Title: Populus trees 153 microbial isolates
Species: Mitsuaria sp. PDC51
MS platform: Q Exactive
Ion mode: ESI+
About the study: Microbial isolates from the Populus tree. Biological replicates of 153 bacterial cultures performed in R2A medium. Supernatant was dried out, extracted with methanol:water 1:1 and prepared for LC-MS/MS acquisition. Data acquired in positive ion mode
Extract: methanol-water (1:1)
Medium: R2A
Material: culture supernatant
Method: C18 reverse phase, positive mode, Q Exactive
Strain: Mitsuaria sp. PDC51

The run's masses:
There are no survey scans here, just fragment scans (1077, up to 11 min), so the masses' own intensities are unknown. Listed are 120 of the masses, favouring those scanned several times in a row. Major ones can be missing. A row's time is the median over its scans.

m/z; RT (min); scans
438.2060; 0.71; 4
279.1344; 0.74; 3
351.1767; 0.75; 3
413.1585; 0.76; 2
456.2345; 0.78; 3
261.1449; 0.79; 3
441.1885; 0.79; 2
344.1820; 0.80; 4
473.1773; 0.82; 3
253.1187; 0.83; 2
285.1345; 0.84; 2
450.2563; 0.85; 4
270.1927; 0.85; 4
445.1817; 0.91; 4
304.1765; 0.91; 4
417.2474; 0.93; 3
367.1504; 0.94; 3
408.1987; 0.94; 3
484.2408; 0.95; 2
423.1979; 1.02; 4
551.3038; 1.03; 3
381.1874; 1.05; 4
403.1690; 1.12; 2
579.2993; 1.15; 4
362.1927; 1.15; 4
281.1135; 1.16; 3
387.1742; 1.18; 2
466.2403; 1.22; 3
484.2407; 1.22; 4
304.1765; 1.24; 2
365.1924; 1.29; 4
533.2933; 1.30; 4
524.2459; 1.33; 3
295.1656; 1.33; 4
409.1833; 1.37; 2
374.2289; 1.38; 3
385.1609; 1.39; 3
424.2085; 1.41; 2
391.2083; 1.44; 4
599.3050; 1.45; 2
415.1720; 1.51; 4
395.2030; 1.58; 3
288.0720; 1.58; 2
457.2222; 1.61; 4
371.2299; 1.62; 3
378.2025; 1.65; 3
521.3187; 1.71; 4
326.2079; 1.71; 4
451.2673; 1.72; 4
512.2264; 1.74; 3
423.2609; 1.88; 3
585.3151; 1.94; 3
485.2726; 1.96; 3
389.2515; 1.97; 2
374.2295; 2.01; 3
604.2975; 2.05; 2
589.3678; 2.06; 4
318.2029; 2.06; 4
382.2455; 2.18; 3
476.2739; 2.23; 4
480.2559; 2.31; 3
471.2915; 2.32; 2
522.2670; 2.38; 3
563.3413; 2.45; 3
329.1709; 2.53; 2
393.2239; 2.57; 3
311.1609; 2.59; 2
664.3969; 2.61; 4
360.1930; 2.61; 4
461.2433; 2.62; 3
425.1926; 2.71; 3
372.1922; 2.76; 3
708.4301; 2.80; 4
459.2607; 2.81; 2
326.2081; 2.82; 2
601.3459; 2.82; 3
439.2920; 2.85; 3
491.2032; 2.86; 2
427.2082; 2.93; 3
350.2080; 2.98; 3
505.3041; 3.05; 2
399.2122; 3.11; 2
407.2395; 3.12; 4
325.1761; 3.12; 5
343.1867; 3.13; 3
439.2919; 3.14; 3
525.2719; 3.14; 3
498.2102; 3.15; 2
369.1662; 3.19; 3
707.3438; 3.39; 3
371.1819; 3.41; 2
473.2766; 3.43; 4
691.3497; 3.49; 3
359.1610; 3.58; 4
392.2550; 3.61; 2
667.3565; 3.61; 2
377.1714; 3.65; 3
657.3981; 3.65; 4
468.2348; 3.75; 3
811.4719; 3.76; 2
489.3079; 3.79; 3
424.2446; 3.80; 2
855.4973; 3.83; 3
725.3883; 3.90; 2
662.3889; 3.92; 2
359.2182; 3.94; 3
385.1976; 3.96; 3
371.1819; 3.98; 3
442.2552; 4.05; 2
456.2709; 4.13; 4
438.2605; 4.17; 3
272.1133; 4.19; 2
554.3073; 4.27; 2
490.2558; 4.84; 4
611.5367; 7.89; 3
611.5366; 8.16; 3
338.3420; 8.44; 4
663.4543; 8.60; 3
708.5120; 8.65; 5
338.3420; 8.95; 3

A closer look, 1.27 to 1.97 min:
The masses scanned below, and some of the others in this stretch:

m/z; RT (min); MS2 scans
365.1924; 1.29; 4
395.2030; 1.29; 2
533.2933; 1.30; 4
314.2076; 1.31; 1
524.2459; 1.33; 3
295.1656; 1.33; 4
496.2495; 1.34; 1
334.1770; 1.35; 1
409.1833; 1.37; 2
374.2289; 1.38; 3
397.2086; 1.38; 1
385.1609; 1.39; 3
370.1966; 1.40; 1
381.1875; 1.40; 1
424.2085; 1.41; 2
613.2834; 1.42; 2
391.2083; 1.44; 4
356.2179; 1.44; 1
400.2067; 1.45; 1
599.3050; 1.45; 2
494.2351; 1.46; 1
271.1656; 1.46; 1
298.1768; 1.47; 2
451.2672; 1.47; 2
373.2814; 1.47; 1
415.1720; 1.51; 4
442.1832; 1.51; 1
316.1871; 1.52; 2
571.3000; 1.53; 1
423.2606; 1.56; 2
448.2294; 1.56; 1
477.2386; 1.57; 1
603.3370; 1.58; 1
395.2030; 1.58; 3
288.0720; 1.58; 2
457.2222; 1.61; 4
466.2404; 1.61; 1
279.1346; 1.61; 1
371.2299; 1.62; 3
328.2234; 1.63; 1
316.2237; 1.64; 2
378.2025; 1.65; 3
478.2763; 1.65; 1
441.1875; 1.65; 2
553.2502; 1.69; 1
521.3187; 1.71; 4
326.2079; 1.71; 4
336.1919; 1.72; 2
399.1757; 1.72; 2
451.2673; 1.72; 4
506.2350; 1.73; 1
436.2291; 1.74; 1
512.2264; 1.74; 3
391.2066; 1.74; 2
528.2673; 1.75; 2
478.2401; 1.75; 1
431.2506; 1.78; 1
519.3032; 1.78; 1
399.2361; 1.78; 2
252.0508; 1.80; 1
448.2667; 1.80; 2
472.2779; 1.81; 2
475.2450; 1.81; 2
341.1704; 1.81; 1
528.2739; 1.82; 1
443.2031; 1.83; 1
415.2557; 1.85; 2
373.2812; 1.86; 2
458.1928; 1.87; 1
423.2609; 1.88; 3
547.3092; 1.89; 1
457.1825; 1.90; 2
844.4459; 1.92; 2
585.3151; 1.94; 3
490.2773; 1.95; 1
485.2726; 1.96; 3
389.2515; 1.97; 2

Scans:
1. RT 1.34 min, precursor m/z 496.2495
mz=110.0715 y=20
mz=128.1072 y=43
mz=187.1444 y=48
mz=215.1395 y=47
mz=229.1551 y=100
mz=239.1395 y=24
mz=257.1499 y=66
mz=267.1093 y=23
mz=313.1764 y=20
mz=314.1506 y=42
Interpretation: By mass alone: 128.1072 C7H14NO+, 110.0715 C5H8N3+. Possible markers: 110.0715 (histidine immonium). Tentative formulas, best first: C20H38N3O11+, score 0.10. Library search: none.

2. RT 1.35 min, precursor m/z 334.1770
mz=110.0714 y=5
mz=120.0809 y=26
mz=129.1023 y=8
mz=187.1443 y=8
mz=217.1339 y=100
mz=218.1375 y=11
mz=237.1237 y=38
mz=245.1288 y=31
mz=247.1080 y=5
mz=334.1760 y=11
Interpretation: [M+H]+ of C17H23N3O4; a weak lead is Pro-Phe-Ala, CC(NC(=O)C(Cc1ccccc1)NC(=O)C1CCCN1)C(=O)O or something close to it. Estimated probability 0.52.
Possible structures for C17H23N3O4 [M+H]+ (probability): Pro-Phe-Ala, CC(NC(=O)C(Cc1ccccc1)NC(=O)C1CCCN1)C(=O)O, p=0.34; not listed, p=0.66
Peak formulas, by exact mass: 110.0714: C5H8N3+; 187.1443: C9H19N2O2+; 217.1339: C13H17N2O+; 237.1237: C12H17N2O3+ (loss of C5H7NO); 245.1288: C14H17N2O2+ (loss of C3H7NO2); 247.1080: C13H15N2O3+ (loss of C4H9NO); 334.1760: precursor

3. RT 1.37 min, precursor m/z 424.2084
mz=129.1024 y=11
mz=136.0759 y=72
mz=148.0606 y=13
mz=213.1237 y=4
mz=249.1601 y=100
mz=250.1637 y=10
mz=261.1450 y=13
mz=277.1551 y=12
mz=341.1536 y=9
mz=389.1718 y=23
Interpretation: C20H30N3O7+; most likely C20H29N3O7 as [M+H]+. No structure assigned. Estimated probability 0.99.
Possible structures for C20H29N3O7 [M+H]+ (probability): Tyr-Leu-Glu, CC(C)CC(NC(=O)C(N)Cc1ccc(O)cc1)C(=O)NC(CCC(=O)O)C(=O)O, p=0.10; Leu-Tyr-Glu, CC(C)CC(N)C(=O)NC(Cc1ccc(O)cc1)C(=O)NC(CCC(=O)O)C(=O)O, p=0.04; not listed, p=0.86
Peak formulas, by exact mass: 136.0759: C8H10NO+; 148.0606: C5H10NO4+; 213.1237: C10H17N2O3+; 249.1601: C14H21N2O2+; 261.1450: C11H21N2O5+; 277.1551: C15H21N2O3+; 389.1718: C20H25N2O6+ (loss of H2O + NH3)

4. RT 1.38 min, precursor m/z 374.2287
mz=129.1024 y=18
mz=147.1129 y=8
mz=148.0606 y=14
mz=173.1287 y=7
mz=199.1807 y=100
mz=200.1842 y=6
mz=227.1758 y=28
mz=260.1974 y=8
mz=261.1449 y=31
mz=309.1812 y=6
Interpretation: C17H32N3O6+; most likely C17H31N3O6 as [M+H]+. No structure assigned. Estimated probability 0.97.
Possible structures for C17H31N3O6 [M+H]+ (probability): Leu-Leu-Glu, CC(C)CC(N)C(=O)NC(CC(C)C)C(=O)NC(CCC(=O)O)C(=O)O, p=0.15; Ile-Ile-Glu, CCC(C)C(N)C(=O)NC(C(=O)NC(CCC(=O)O)C(=O)O)C(C)CC, p=0.06; Ile-Leu-Glu, CCC(C)C(N)C(=O)NC(CC(C)C)C(=O)NC(CCC(=O)O)C(=O)O, p=0.04; Leu-Ile-Glu, CCC(C)C(NC(=O)C(N)CC(C)C)C(=O)NC(CCC(=O)O)C(=O)O, p=0.03; not listed, p=0.72
Peak formulas, by exact mass: 147.1129: C6H15N2O2+; 148.0606: C5H10NO4+; 173.1287: C8H17N2O2+; 199.1807: C11H23N2O+; 227.1758: C12H23N2O2+; 260.1974: C12H26N3O3+; 261.1449: C11H21N2O5+; 309.1812: C16H25N2O4+

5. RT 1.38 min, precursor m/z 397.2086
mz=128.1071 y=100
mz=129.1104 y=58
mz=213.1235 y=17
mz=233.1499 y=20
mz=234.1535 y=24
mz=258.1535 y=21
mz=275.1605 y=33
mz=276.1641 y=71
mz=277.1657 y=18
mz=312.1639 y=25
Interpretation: Best ion formula, uncertain: C18H29N4O6+. This spectrum alone may not be enough to confirm it.

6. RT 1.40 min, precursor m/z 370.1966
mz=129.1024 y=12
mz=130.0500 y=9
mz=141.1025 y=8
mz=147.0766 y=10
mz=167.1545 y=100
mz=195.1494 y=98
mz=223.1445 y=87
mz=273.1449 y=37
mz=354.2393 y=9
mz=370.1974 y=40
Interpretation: C17H28N3O6+; most likely C17H27N3O6 as [M+H]+. No structure assigned. Estimated probability 0.89.
Peak formulas, by exact mass: 130.0500: C5H8NO3+; 141.1025: C7H13N2O+; 147.0766: C5H11N2O3+; 167.1545: C10H19N2+; 195.1494: C11H19N2O+; 223.1445: C12H19N2O2+; 273.1449: C12H21N2O5+ (loss of C5H7NO); 370.1974: precursor

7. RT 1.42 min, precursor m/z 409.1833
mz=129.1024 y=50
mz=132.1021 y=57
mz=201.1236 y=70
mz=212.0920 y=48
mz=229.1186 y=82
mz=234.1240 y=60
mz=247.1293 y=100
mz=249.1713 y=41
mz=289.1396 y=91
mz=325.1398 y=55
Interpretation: C16H29N2O10+; most likely C16H28N2O10 as [M+H]+. No structure assigned. Estimated probability 0.79.
Peak formulas, by exact mass: 132.1021: C6H14NO2+; 201.1236: C9H17N2O3+; 212.0920: C10H14NO4+; 229.1186: C10H17N2O4+; 247.1293: C10H19N2O5+; 289.1396: C12H21N2O6+; 325.1398: C15H21N2O6+

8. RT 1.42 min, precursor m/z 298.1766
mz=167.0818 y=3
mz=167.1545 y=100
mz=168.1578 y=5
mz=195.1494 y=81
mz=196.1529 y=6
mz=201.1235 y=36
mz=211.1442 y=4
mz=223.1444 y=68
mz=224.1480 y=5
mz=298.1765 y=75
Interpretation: Best ion formula, uncertain: C14H24N3O4+. Estimated probability 0.52.
Peak formulas, by exact mass: 167.1545: C10H19N2+; 195.1494: C11H19N2O+; 201.1235: C9H17N2O3+ (loss of C5H7NO); 223.1444: C12H19N2O2+ (loss of C2H5NO2); 298.1765: precursor

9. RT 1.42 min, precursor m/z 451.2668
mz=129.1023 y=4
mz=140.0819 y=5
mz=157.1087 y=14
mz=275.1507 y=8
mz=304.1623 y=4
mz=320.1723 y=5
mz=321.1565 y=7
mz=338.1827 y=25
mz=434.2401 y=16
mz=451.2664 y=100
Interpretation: [M+H]+ of C21H34N6O5; a weak lead is Arg-Tyr-Ile, CCC(C)C(NC(=O)C(Cc1ccc(O)cc1)NC(=O)C(N)CCCN=C(N)N)C(=O)O or something close to it. Estimated probability 0.52.
Possible structures for C21H34N6O5 [M+H]+ (probability): Arg-Tyr-Ile, CCC(C)C(NC(=O)C(Cc1ccc(O)cc1)NC(=O)C(N)CCCN=C(N)N)C(=O)O, p=0.05; Arg-Tyr-Leu, CC(C)CC(NC(=O)C(Cc1ccc(O)cc1)NC(=O)C(N)CCCN=C(N)N)C(=O)O, p=0.05; not listed, p=0.90
Peak formulas, by exact mass: 140.0819: C6H10N3O+; 157.1087: C6H13N4O+; 275.1507: C14H19N4O2+; 304.1623: C11H22N5O5+; 320.1723: C15H22N5O3+; 321.1565: C15H21N4O4+; 338.1827: C15H24N5O4+; 434.2401: C21H32N5O5+ (loss of NH3); 451.2664: precursor

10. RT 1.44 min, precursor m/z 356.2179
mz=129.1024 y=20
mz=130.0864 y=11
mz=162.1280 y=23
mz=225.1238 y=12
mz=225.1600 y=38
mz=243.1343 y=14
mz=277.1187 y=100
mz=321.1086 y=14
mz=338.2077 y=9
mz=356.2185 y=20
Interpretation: Best ion formula, uncertain: C17H30N3O5+. This scan alone may not settle the call. Estimated probability 0.76.
Peak formulas, by exact mass: 130.0864: C6H12NO2+; 162.1280: C11H16N+; 225.1238: C11H17N2O3+; 225.1600: C12H21N2O2+; 243.1343: C11H19N2O4+; 338.2077: C17H28N3O4+ (loss of H2O); 356.2185: precursor

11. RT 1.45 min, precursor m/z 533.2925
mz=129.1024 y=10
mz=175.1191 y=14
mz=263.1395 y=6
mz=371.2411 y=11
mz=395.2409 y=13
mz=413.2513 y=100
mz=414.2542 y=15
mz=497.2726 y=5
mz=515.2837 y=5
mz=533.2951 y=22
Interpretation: Neutral losses: C6H10O5 to 371.2411. Formula: undetermined. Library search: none.

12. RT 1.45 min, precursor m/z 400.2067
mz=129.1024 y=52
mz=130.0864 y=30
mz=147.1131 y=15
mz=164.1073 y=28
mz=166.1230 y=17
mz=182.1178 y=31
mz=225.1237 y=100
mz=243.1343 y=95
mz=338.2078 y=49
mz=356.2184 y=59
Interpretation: By mass alone: 166.1230 C10H16NO+, 164.1073 C10H14NO+, 147.1131 C6H15N2O2+, 130.0864 C6H12NO2+. Formula: undetermined. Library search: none.

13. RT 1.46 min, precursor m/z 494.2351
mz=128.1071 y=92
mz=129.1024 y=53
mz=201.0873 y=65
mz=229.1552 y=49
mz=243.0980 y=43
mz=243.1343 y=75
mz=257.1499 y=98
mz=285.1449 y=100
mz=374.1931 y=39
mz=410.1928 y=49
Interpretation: Best ion formula, uncertain: C20H36N3O11+. This scan alone may not settle the call. Estimated probability 0.66.
Peak formulas, by exact mass: 128.1071: C7H14NO+; 201.0873: C8H13N2O4+; 229.1552: C11H21N2O3+; 243.0980: C10H15N2O5+; 243.1343: C11H19N2O4+; 257.1499: C12H21N2O4+; 285.1449: C13H21N2O5+; 374.1931: C16H28N3O7+; 410.1928: C19H28N3O7+

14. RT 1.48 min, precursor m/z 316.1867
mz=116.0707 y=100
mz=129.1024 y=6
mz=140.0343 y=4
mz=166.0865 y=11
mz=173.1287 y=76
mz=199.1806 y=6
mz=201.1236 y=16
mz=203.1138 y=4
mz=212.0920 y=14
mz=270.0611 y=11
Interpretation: [M+H]+ of C14H25N3O5; a weak lead is Leu-Ser-Pro, CC(C)CC(N)C(=O)NC(CO)C(=O)N1CCCC1C(=O)O or something close to it. Estimated probability 0.51. Class: Carboxylic acids and derivatives.
Peak formulas, by exact mass: 116.0707: C5H10NO2+; 166.0865: C9H12NO2+; 173.1287: C8H17N2O2+; 199.1806: C11H23N2O+; 201.1236: C9H17N2O3+; 212.0920: C10H14NO4+

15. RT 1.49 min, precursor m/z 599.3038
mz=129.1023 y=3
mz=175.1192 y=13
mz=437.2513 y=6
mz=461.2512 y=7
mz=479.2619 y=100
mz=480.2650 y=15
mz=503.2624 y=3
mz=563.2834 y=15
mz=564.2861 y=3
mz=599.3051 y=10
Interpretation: Best ion formula, uncertain: C26H43N6O10+. This ion alone may not settle the call. Estimated probability 0.57.
Peak formulas, by exact mass: 175.1192: C6H15N4O2+; 437.2513: C20H33N6O5+; 563.2834: C26H39N6O8+ (loss of 2 H2O); 599.3051: precursor

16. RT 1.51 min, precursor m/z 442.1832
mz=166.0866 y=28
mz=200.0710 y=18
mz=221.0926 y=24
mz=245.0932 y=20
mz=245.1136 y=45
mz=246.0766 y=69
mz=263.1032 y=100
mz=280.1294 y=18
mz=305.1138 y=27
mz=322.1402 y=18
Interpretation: Best ion formula, uncertain: C19H28N3O9+. Estimated probability 0.56.
Peak formulas, by exact mass: 166.0866: C9H12NO2+; 200.0710: C12H10NO2+; 221.0926: C11H13N2O3+; 245.0932: C13H13N2O3+; 245.1136: C10H17N2O5+; 246.0766: C13H12NO4+; 263.1032: C13H15N2O4+; 280.1294: C13H18N3O4+; 305.1138: C15H17N2O5+; 322.1402: C15H20N3O5+

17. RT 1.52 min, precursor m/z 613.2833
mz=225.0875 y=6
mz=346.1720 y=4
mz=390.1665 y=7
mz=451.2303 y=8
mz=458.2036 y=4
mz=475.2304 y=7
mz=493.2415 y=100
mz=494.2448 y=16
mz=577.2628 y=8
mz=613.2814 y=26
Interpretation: Best ion formula, uncertain: C26H41N6O11+. Estimated probability 0.71.
Peak formulas, by exact mass: 225.0875: C10H13N2O4+; 390.1665: C19H24N3O6+; 451.2303: C20H31N6O6+; 577.2628: C26H37N6O9+ (loss of 2 H2O); 613.2814: precursor

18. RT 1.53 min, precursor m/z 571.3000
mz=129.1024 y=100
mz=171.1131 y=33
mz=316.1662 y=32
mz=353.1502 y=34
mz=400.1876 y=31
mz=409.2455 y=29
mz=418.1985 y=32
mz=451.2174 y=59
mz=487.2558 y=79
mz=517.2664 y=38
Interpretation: Best ion formula, uncertain: C26H43N4O10+. Estimated probability 0.55.
Peak formulas, by exact mass: 171.1131: C8H15N2O2+; 316.1662: C17H22N3O3+; 400.1876: C23H28O6+•; 409.2455: C20H33N4O5+; 418.1985: C23H30O7+•; 451.2174: C21H31N4O7+; 517.2664: C26H37N4O7+ (loss of 3 H2O)

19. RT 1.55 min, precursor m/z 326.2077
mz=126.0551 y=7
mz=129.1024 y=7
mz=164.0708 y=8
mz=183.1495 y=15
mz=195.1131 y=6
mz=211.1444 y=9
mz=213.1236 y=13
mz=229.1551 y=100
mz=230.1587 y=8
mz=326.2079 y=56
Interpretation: C16H28N3O4+; most likely C16H27N3O4 as [M+H]+. No structure assigned. Estimated probability 0.95. Class: Polypeptides.
Possible structures for C16H27N3O4 [M+H]+ (probability): Pro-Ile-Pro, CCC(C)C(NC(=O)C1CCCN1)C(=O)N1CCCC1C(=O)O, p=0.20; Pro-Pro-Ile, CCC(C)C(NC(=O)C1CCCN1C(=O)C1CCCN1)C(=O)O, p=0.11; Pro-Leu-Pro, CC(C)CC(NC(=O)C1CCCN1)C(=O)N1CCCC1C(=O)O, p=0.08; Pro-Pro-Leu, CC(C)CC(NC(=O)C1CCCN1C(=O)C1CCCN1)C(=O)O, p=0.05; not listed, p=0.56
Peak formulas, by exact mass: 126.0551: C6H8NO2+; 164.0708: C9H10NO2+; 183.1495: C10H19N2O+; 195.1131: C10H15N2O2+; 211.1444: C11H19N2O2+; 213.1236: C10H17N2O3+; 229.1551: C11H21N2O3+ (loss of C5H7NO); 326.2079: precursor

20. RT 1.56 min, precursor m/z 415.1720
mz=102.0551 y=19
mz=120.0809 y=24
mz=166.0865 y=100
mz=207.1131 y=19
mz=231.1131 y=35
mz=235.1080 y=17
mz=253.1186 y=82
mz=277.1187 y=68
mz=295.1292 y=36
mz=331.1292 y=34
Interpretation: C18H27N2O9+; most likely C18H26N2O9 as [M+H]+. No structure assigned. Estimated probability 0.98.
Peak formulas, by exact mass: 102.0551: C4H8NO2+; 166.0865: C9H12NO2+; 207.1131: C11H15N2O2+; 231.1131: C13H15N2O2+; 235.1080: C12H15N2O3+; 253.1186: C12H17N2O4+; 277.1187: C14H17N2O4+; 295.1292: C14H19N2O5+; 331.1292: C17H19N2O5+

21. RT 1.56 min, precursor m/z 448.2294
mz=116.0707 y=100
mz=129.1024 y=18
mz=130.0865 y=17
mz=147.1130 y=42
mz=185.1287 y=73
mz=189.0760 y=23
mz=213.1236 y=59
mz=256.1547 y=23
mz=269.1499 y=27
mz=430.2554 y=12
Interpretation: Best ion formula, uncertain: C19H34N3O9+. Estimated probability 0.75.
Peak formulas, by exact mass: 116.0707: C5H10NO2+; 130.0865: C6H12NO2+; 147.1130: C6H15N2O2+; 185.1287: C9H17N2O2+; 189.0760: C8H13O5+; 213.1236: C10H17N2O3+; 256.1547: C13H22NO4+; 269.1499: C13H21N2O4+

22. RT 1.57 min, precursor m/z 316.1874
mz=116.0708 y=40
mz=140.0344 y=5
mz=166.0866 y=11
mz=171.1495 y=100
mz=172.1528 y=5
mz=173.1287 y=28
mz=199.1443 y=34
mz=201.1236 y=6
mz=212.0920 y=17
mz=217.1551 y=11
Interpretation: C14H26N3O5+; most likely C14H25N3O5 as [M+H]+. No structure assigned. Estimated probability 0.98. Class: Carboxylic acids and derivatives.
Peak formulas, by exact mass: 116.0708: C5H10NO2+; 140.0344: C6H6NO3+; 166.0866: C9H12NO2+; 171.1495: C9H19N2O+; 173.1287: C8H17N2O2+; 199.1443: C10H19N2O2+; 201.1236: C9H17N2O3+; 212.0920: C10H14NO4+; 217.1551: C10H21N2O3+ (loss of C4H5NO2)

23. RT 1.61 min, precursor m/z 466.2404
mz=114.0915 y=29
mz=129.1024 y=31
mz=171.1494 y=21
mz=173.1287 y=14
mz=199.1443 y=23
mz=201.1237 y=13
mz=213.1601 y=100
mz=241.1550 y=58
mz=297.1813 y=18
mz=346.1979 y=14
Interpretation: Best ion formula, uncertain: C19H36N3O10+. This ion alone may not settle the call. Estimated probability 0.69.
Peak formulas, by exact mass: 114.0915: C6H12NO+; 171.1494: C9H19N2O+; 173.1287: C8H17N2O2+; 199.1443: C10H19N2O2+; 201.1237: C9H17N2O3+; 213.1601: C11H21N2O2+; 241.1550: C12H21N2O3+; 297.1813: C15H25N2O4+; 346.1979: C15H28N3O6+

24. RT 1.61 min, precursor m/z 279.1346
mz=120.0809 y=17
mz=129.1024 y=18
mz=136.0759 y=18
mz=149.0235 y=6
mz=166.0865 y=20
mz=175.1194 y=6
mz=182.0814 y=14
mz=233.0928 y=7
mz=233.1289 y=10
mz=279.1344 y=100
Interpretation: Ion formula C14H19N2O4+; adduct and structure open. May be an in-source fragment. Estimated probability 0.98.
Peak formulas, by exact mass: 136.0759: C8H10NO+; 149.0235: C8H5O3+; 166.0865: C9H12NO2+; 182.0814: C9H12NO3+ (loss of C5H7NO); 233.0928: C12H13N2O3+ (loss of C2H6O); 233.1289: C13H17N2O2+ (loss of CH2O2); 279.1344: precursor

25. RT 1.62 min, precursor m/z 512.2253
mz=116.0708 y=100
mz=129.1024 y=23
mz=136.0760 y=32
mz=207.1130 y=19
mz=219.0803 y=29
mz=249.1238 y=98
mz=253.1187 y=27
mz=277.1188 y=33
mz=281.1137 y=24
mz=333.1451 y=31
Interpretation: Best ion formula, uncertain: C20H38N3O10S+. This scan alone may not settle the call. Estimated probability 0.57.
Peak formulas, by exact mass: 116.0708: C5H10NO2+; 136.0760: C8H10NO+; 207.1130: C11H15N2O2+; 249.1238: C13H17N2O3+; 253.1187: C12H17N2O4+; 277.1188: C14H17N2O4+; 281.1137: C13H17N2O5+; 333.1451: C17H21N2O5+

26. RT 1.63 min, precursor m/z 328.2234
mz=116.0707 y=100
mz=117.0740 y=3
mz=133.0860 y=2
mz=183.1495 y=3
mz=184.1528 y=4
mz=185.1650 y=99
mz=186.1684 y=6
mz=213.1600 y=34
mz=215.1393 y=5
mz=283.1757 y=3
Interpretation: C16H30N3O4+; most likely C16H29N3O4 as [M+H]+. No structure assigned. Estimated probability 0.98.
Possible structures for C16H29N3O4 [M+H]+ (probability): Val-Leu-Pro, CC(C)CC(NC(=O)C(N)C(C)C)C(=O)N1CCCC1C(=O)O, p=0.11; Val-Ile-Pro, CCC(C)C(NC(=O)C(N)C(C)C)C(=O)N1CCCC1C(=O)O, p=0.10; Ile-Val-Pro, CCC(C)C(N)C(=O)NC(C(=O)N1CCCC1C(=O)O)C(C)C, p=0.05; not listed, p=0.74
Peak formulas, by exact mass: 116.0707: C5H10NO2+; 185.1650: C10H21N2O+; 213.1600: C11H21N2O2+; 215.1393: C10H19N2O3+

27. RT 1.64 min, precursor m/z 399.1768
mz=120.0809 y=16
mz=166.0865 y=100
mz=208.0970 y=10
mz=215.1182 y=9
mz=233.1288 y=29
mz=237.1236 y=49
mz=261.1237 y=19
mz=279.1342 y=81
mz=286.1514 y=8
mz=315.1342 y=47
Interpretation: C18H27N2O8+; most likely C18H26N2O8 as [M+H]+. No structure assigned. Estimated probability 0.99.
Peak formulas, by exact mass: 166.0865: C9H12NO2+; 208.0970: C11H14NO3+; 215.1182: C13H15N2O+; 233.1288: C13H17N2O2+; 237.1236: C12H17N2O3+; 261.1237: C14H17N2O3+; 279.1342: C14H19N2O4+; 315.1342: C17H19N2O4+

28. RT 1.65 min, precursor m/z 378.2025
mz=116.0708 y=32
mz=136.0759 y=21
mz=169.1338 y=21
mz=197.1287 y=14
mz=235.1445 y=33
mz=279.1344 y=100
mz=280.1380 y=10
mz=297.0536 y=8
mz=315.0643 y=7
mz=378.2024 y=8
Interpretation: C19H28N3O5+; most likely C19H27N3O5 as [M+H]+. No structure assigned. Estimated probability 0.98.
Possible structures for C19H27N3O5 [M+H]+ (probability): Val-Tyr-Pro, CC(C)C(N)C(=O)NC(Cc1ccc(O)cc1)C(=O)N1CCCC1C(=O)O, p=0.12; Val-Pro-Tyr, CC(C)C(N)C(=O)N1CCCC1C(=O)NC(Cc1ccc(O)cc1)C(=O)O, p=0.07; not listed, p=0.81
Peak formulas, by exact mass: 116.0708: C5H10NO2+; 136.0759: C8H10NO+; 169.1338: C9H17N2O+; 197.1287: C10H17N2O2+; 235.1445: C13H19N2O2+; 279.1344: C14H19N2O4+ (loss of C5H9NO); 378.2024: precursor

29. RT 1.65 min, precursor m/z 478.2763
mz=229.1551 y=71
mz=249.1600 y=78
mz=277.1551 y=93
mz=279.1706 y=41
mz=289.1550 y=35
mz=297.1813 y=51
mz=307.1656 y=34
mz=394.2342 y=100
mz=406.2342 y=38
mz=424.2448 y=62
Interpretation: C21H40N3O9+; most likely C21H39N3O9 as [M+H]+. No structure assigned. Estimated probability 0.71.
Possible structures for C21H39N3O9 [M+H]+ (probability): CC(C)C(NC(=O)C(NC(=O)C(NCC(=O)C(O)C(O)C(O)CO)C(C)C)C(C)C)C(=O)O (in silico), p=0.12; not listed, p=0.88
Peak formulas, by exact mass: 229.1551: C11H21N2O3+; 249.1600: C14H21N2O2+; 297.1813: C15H25N2O4+; 394.2342: C20H32N3O5+; 406.2342: C21H32N3O5+; 424.2448: C21H34N3O6+ (loss of 3 H2O)

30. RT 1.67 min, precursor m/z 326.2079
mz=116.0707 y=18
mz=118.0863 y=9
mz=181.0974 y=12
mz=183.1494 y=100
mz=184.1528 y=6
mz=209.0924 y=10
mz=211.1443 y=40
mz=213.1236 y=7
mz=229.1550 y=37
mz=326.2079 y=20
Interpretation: C16H28N3O4+; most likely C16H27N3O4 as [M+H]+. No structure assigned. Estimated probability 0.96.
Possible structures for C16H27N3O4 [M+H]+ (probability): Pro-Ile-Pro, CCC(C)C(NC(=O)C1CCCN1)C(=O)N1CCCC1C(=O)O, p=0.47; Pro-Leu-Pro, CC(C)CC(NC(=O)C1CCCN1)C(=O)N1CCCC1C(=O)O, p=0.14; not listed, p=0.39
Peak formulas, by exact mass: 116.0707: C5H10NO2+; 118.0863: C5H12NO2+; 181.0974: C9H13N2O2+; 183.1494: C10H19N2O+; 209.0924: C10H13N2O3+; 211.1443: C11H19N2O2+; 213.1236: C10H17N2O3+; 229.1550: C11H21N2O3+ (loss of C5H7NO); 326.2079: precursor

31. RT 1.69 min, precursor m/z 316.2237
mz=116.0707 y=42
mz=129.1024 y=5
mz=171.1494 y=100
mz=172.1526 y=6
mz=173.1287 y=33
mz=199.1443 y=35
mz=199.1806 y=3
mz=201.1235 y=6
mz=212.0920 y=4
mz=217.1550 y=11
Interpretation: C15H30N3O4+; most likely C15H29N3O4 as [M+H]+. No structure assigned. Estimated probability 0.99.
Possible structures for C15H29N3O4 [M+H]+ (probability): CC(C)C(N)C(=O)NC(C(=O)NC(C(=O)O)C(C)C)C(C)C, p=0.46; not listed, p=0.54
Peak formulas, by exact mass: 116.0707: C5H10NO2+; 171.1494: C9H19N2O+; 173.1287: C8H17N2O2+; 199.1443: C10H19N2O2+; 201.1235: C9H17N2O3+; 217.1550: C10H21N2O3+ (loss of C5H9NO)

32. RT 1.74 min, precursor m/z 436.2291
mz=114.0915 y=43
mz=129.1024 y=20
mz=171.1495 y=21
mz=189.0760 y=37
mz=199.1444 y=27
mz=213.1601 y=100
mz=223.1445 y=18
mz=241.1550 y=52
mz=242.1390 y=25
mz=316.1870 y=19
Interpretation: By mass alone: 171.1495 C9H19N2O+, 114.0915 C6H12NO+. Tentative formulas, best first: C18H34N3O9+, score 0.21. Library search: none.

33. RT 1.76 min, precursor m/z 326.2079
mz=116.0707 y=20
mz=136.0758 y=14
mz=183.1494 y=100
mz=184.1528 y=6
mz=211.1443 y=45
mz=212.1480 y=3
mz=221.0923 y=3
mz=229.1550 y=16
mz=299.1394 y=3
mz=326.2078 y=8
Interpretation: C16H28N3O4+; most likely C16H27N3O4 as [M+H]+. No structure assigned. Estimated probability 1.00.
Peak formulas, by exact mass: 116.0707: C5H10NO2+; 136.0758: C8H10NO+; 183.1494: C10H19N2O+; 211.1443: C11H19N2O2+; 229.1550: C11H21N2O3+ (loss of C5H7NO); 326.2078: precursor

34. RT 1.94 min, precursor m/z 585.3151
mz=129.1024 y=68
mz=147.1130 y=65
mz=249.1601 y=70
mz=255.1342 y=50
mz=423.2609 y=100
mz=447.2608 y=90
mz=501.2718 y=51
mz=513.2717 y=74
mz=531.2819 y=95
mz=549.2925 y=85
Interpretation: Neutral losses: 2 H2O to 549.2925, C6H10O5 to 423.2609. By mass alone: 147.1130 C6H15N2O2+. Formula: undetermined. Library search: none.

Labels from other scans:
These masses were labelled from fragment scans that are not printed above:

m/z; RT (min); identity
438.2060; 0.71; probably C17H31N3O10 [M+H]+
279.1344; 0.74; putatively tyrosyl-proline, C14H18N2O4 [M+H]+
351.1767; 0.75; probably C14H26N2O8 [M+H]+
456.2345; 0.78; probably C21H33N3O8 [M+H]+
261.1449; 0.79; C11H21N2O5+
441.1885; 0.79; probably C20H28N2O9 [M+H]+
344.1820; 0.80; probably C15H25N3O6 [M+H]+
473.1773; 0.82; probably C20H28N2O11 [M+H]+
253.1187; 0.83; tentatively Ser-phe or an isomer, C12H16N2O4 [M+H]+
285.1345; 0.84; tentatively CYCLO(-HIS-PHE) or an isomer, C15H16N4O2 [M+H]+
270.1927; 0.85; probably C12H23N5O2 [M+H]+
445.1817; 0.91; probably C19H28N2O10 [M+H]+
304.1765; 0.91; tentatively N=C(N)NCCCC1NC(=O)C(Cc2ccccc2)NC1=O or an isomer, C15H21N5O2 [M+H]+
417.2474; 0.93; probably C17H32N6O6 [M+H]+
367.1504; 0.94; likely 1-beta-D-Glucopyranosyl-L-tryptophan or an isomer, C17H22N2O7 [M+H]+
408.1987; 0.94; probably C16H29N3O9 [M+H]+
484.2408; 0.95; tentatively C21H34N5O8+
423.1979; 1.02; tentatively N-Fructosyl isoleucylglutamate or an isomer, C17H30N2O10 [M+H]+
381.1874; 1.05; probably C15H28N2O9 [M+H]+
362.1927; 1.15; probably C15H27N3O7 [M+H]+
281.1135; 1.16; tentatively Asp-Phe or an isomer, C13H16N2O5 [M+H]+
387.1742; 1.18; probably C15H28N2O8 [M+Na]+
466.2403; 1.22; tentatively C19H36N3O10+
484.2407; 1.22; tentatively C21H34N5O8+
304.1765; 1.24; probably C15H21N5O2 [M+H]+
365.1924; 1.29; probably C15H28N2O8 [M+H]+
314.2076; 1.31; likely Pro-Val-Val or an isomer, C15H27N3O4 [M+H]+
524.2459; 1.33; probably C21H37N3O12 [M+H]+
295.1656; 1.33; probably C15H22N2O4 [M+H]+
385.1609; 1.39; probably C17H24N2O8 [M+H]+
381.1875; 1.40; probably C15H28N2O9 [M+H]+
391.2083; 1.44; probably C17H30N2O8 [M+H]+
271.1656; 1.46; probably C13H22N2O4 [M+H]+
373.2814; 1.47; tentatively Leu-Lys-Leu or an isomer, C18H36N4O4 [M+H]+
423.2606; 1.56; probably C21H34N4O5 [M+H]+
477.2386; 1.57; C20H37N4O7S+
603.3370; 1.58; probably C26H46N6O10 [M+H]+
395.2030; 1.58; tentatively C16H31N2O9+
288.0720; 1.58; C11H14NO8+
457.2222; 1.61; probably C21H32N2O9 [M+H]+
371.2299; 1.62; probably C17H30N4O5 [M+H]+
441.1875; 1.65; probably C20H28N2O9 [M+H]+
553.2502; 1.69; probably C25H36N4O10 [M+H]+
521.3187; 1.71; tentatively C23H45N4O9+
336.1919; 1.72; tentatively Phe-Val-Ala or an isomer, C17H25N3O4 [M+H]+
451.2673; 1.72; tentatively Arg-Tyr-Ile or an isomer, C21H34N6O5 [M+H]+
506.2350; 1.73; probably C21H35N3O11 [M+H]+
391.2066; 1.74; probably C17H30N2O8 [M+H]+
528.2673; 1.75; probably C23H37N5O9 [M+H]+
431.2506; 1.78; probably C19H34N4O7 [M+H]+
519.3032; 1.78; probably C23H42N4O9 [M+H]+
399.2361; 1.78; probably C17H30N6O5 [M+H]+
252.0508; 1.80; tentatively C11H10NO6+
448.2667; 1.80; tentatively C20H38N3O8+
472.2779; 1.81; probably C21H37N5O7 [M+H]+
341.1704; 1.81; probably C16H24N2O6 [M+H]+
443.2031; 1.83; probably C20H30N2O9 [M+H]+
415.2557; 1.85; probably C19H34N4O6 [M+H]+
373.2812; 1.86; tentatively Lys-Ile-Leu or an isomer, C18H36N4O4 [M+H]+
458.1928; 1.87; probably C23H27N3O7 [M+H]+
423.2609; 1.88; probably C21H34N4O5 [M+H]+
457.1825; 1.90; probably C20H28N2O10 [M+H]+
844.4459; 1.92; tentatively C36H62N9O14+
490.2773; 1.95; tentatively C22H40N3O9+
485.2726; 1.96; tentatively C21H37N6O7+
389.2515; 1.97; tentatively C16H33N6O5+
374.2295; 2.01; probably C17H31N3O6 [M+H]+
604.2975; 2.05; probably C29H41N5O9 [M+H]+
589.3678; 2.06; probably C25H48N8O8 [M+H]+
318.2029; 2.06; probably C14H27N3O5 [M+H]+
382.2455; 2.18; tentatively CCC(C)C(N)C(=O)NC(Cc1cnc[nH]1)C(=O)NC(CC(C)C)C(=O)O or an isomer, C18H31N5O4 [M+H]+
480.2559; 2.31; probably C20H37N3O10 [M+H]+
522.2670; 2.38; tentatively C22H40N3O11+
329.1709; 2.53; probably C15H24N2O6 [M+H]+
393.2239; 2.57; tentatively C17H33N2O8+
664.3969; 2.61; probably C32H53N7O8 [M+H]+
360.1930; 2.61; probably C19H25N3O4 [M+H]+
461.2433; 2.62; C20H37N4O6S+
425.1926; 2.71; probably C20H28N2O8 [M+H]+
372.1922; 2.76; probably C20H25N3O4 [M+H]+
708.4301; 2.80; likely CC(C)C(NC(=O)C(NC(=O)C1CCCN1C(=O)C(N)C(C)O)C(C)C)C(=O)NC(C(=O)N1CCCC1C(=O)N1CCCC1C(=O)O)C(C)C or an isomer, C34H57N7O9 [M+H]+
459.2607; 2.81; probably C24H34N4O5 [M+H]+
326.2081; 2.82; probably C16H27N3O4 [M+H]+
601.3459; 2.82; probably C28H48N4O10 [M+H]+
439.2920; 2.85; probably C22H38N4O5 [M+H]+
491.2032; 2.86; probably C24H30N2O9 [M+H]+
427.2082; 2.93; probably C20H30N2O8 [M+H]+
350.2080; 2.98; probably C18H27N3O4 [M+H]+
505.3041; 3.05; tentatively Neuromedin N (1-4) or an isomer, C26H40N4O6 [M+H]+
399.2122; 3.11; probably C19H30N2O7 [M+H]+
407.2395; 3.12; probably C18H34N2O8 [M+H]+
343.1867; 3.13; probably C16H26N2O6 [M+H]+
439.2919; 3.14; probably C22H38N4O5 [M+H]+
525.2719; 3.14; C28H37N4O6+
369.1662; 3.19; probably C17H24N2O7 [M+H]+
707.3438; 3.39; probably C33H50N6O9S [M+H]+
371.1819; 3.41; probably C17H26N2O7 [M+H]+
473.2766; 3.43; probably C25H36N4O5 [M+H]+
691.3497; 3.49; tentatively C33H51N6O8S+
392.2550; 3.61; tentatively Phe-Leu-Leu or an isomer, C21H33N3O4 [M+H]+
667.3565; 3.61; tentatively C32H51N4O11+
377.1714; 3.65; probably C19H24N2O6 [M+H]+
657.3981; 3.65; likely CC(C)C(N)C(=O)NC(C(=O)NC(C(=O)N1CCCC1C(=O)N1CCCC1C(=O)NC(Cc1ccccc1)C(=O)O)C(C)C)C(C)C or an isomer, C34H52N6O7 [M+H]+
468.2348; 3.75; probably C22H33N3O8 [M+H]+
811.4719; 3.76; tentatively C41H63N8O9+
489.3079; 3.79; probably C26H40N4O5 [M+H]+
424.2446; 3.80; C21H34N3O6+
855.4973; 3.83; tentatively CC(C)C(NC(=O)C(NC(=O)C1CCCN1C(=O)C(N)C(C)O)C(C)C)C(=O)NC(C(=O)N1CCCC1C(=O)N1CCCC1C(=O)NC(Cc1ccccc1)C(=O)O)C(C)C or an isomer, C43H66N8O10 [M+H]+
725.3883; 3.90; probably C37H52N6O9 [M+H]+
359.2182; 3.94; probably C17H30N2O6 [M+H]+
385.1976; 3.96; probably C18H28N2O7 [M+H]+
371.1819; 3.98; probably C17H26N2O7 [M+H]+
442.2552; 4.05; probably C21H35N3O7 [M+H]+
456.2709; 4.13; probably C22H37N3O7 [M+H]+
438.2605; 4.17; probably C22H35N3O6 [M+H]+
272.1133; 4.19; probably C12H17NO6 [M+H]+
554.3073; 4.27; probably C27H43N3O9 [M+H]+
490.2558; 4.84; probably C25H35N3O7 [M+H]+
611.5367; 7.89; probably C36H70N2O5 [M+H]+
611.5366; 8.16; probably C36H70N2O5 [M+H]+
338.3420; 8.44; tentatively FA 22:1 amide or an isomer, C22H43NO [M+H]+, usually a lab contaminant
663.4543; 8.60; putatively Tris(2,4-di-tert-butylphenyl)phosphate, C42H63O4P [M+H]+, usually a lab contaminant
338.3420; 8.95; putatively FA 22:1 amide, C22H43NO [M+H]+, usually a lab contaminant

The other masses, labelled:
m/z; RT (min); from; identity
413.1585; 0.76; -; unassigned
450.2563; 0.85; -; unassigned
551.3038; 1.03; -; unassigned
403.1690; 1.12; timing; probably [M+Na]+ of the molecule that gives 381.1874 (C15H28N2O9)
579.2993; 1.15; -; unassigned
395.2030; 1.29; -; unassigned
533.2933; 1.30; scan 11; unassigned
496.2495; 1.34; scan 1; unassigned
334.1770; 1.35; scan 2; tentatively Pro-Phe-Ala or an isomer, C17H23N3O4 [M+H]+
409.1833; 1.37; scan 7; probably C16H28N2O10 [M+H]+
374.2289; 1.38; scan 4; probably C17H31N3O6 [M+H]+
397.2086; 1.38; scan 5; tentatively C18H29N4O6+
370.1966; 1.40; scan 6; probably C17H27N3O6 [M+H]+
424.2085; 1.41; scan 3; probably C20H29N3O7 [M+H]+
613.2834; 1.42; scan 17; tentatively C26H41N6O11+
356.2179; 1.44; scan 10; tentatively C17H30N3O5+
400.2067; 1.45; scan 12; unassigned
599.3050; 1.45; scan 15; tentatively C26H43N6O10+
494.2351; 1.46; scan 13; tentatively C20H36N3O11+
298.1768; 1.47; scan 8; tentatively C14H24N3O4+
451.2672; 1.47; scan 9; tentatively Arg-Tyr-Ile or an isomer, C21H34N6O5 [M+H]+
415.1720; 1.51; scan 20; probably C18H26N2O9 [M+H]+
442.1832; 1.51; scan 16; tentatively C19H28N3O9+
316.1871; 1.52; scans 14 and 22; tentatively Leu-Ser-Pro or an isomer, C14H25N3O5 [M+H]+
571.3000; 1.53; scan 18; tentatively C26H43N4O10+
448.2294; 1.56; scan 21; tentatively C19H34N3O9+
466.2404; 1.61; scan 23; tentatively C19H36N3O10+
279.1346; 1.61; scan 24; C14H19N2O4+
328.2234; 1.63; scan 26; probably C16H29N3O4 [M+H]+
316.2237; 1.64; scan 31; probably C15H29N3O4 [M+H]+
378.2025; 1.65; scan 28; probably C19H27N3O5 [M+H]+
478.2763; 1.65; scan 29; probably C21H39N3O9 [M+H]+
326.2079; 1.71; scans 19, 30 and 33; probably C16H27N3O4 [M+H]+
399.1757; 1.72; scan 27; probably C18H26N2O8 [M+H]+
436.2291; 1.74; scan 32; unassigned
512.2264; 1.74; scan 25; tentatively C20H38N3O10S+
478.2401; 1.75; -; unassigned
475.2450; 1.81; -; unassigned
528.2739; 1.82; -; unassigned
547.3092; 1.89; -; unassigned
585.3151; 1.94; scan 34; unassigned
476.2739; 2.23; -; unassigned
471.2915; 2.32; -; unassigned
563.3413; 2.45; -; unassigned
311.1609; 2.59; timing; probably [M+H-H2O]+ of the molecule that gives 329.1709 (C15H24N2O6)
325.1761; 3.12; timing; probably [M+H-H2O]+ of the molecule that gives 343.1867 (C16H26N2O6)
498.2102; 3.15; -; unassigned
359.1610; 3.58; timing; probably [M+H-H2O]+ of the molecule that gives 377.1714 (C19H24N2O6)
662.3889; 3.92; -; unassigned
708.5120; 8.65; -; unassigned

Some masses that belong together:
- At 1.05 min, 2 masses probably come from one molecule, C15H28N2O9: 381.1874 [M+H]+ and 403.1690 [M+Na]+.
- At 2.53 min, 2 masses probably come from one molecule, C15H24N2O6: 329.1709 [M+H]+ and 311.1609 [M+H-H2O]+.
- At 3.13 min, 2 masses probably come from one molecule, C16H26N2O6: 343.1867 [M+H]+ and 325.1761 [M+H-H2O]+.
- At 3.65 min, 2 masses probably come from one molecule, C19H24N2O6: 377.1714 [M+H]+ and 359.1610 [M+H-H2O]+.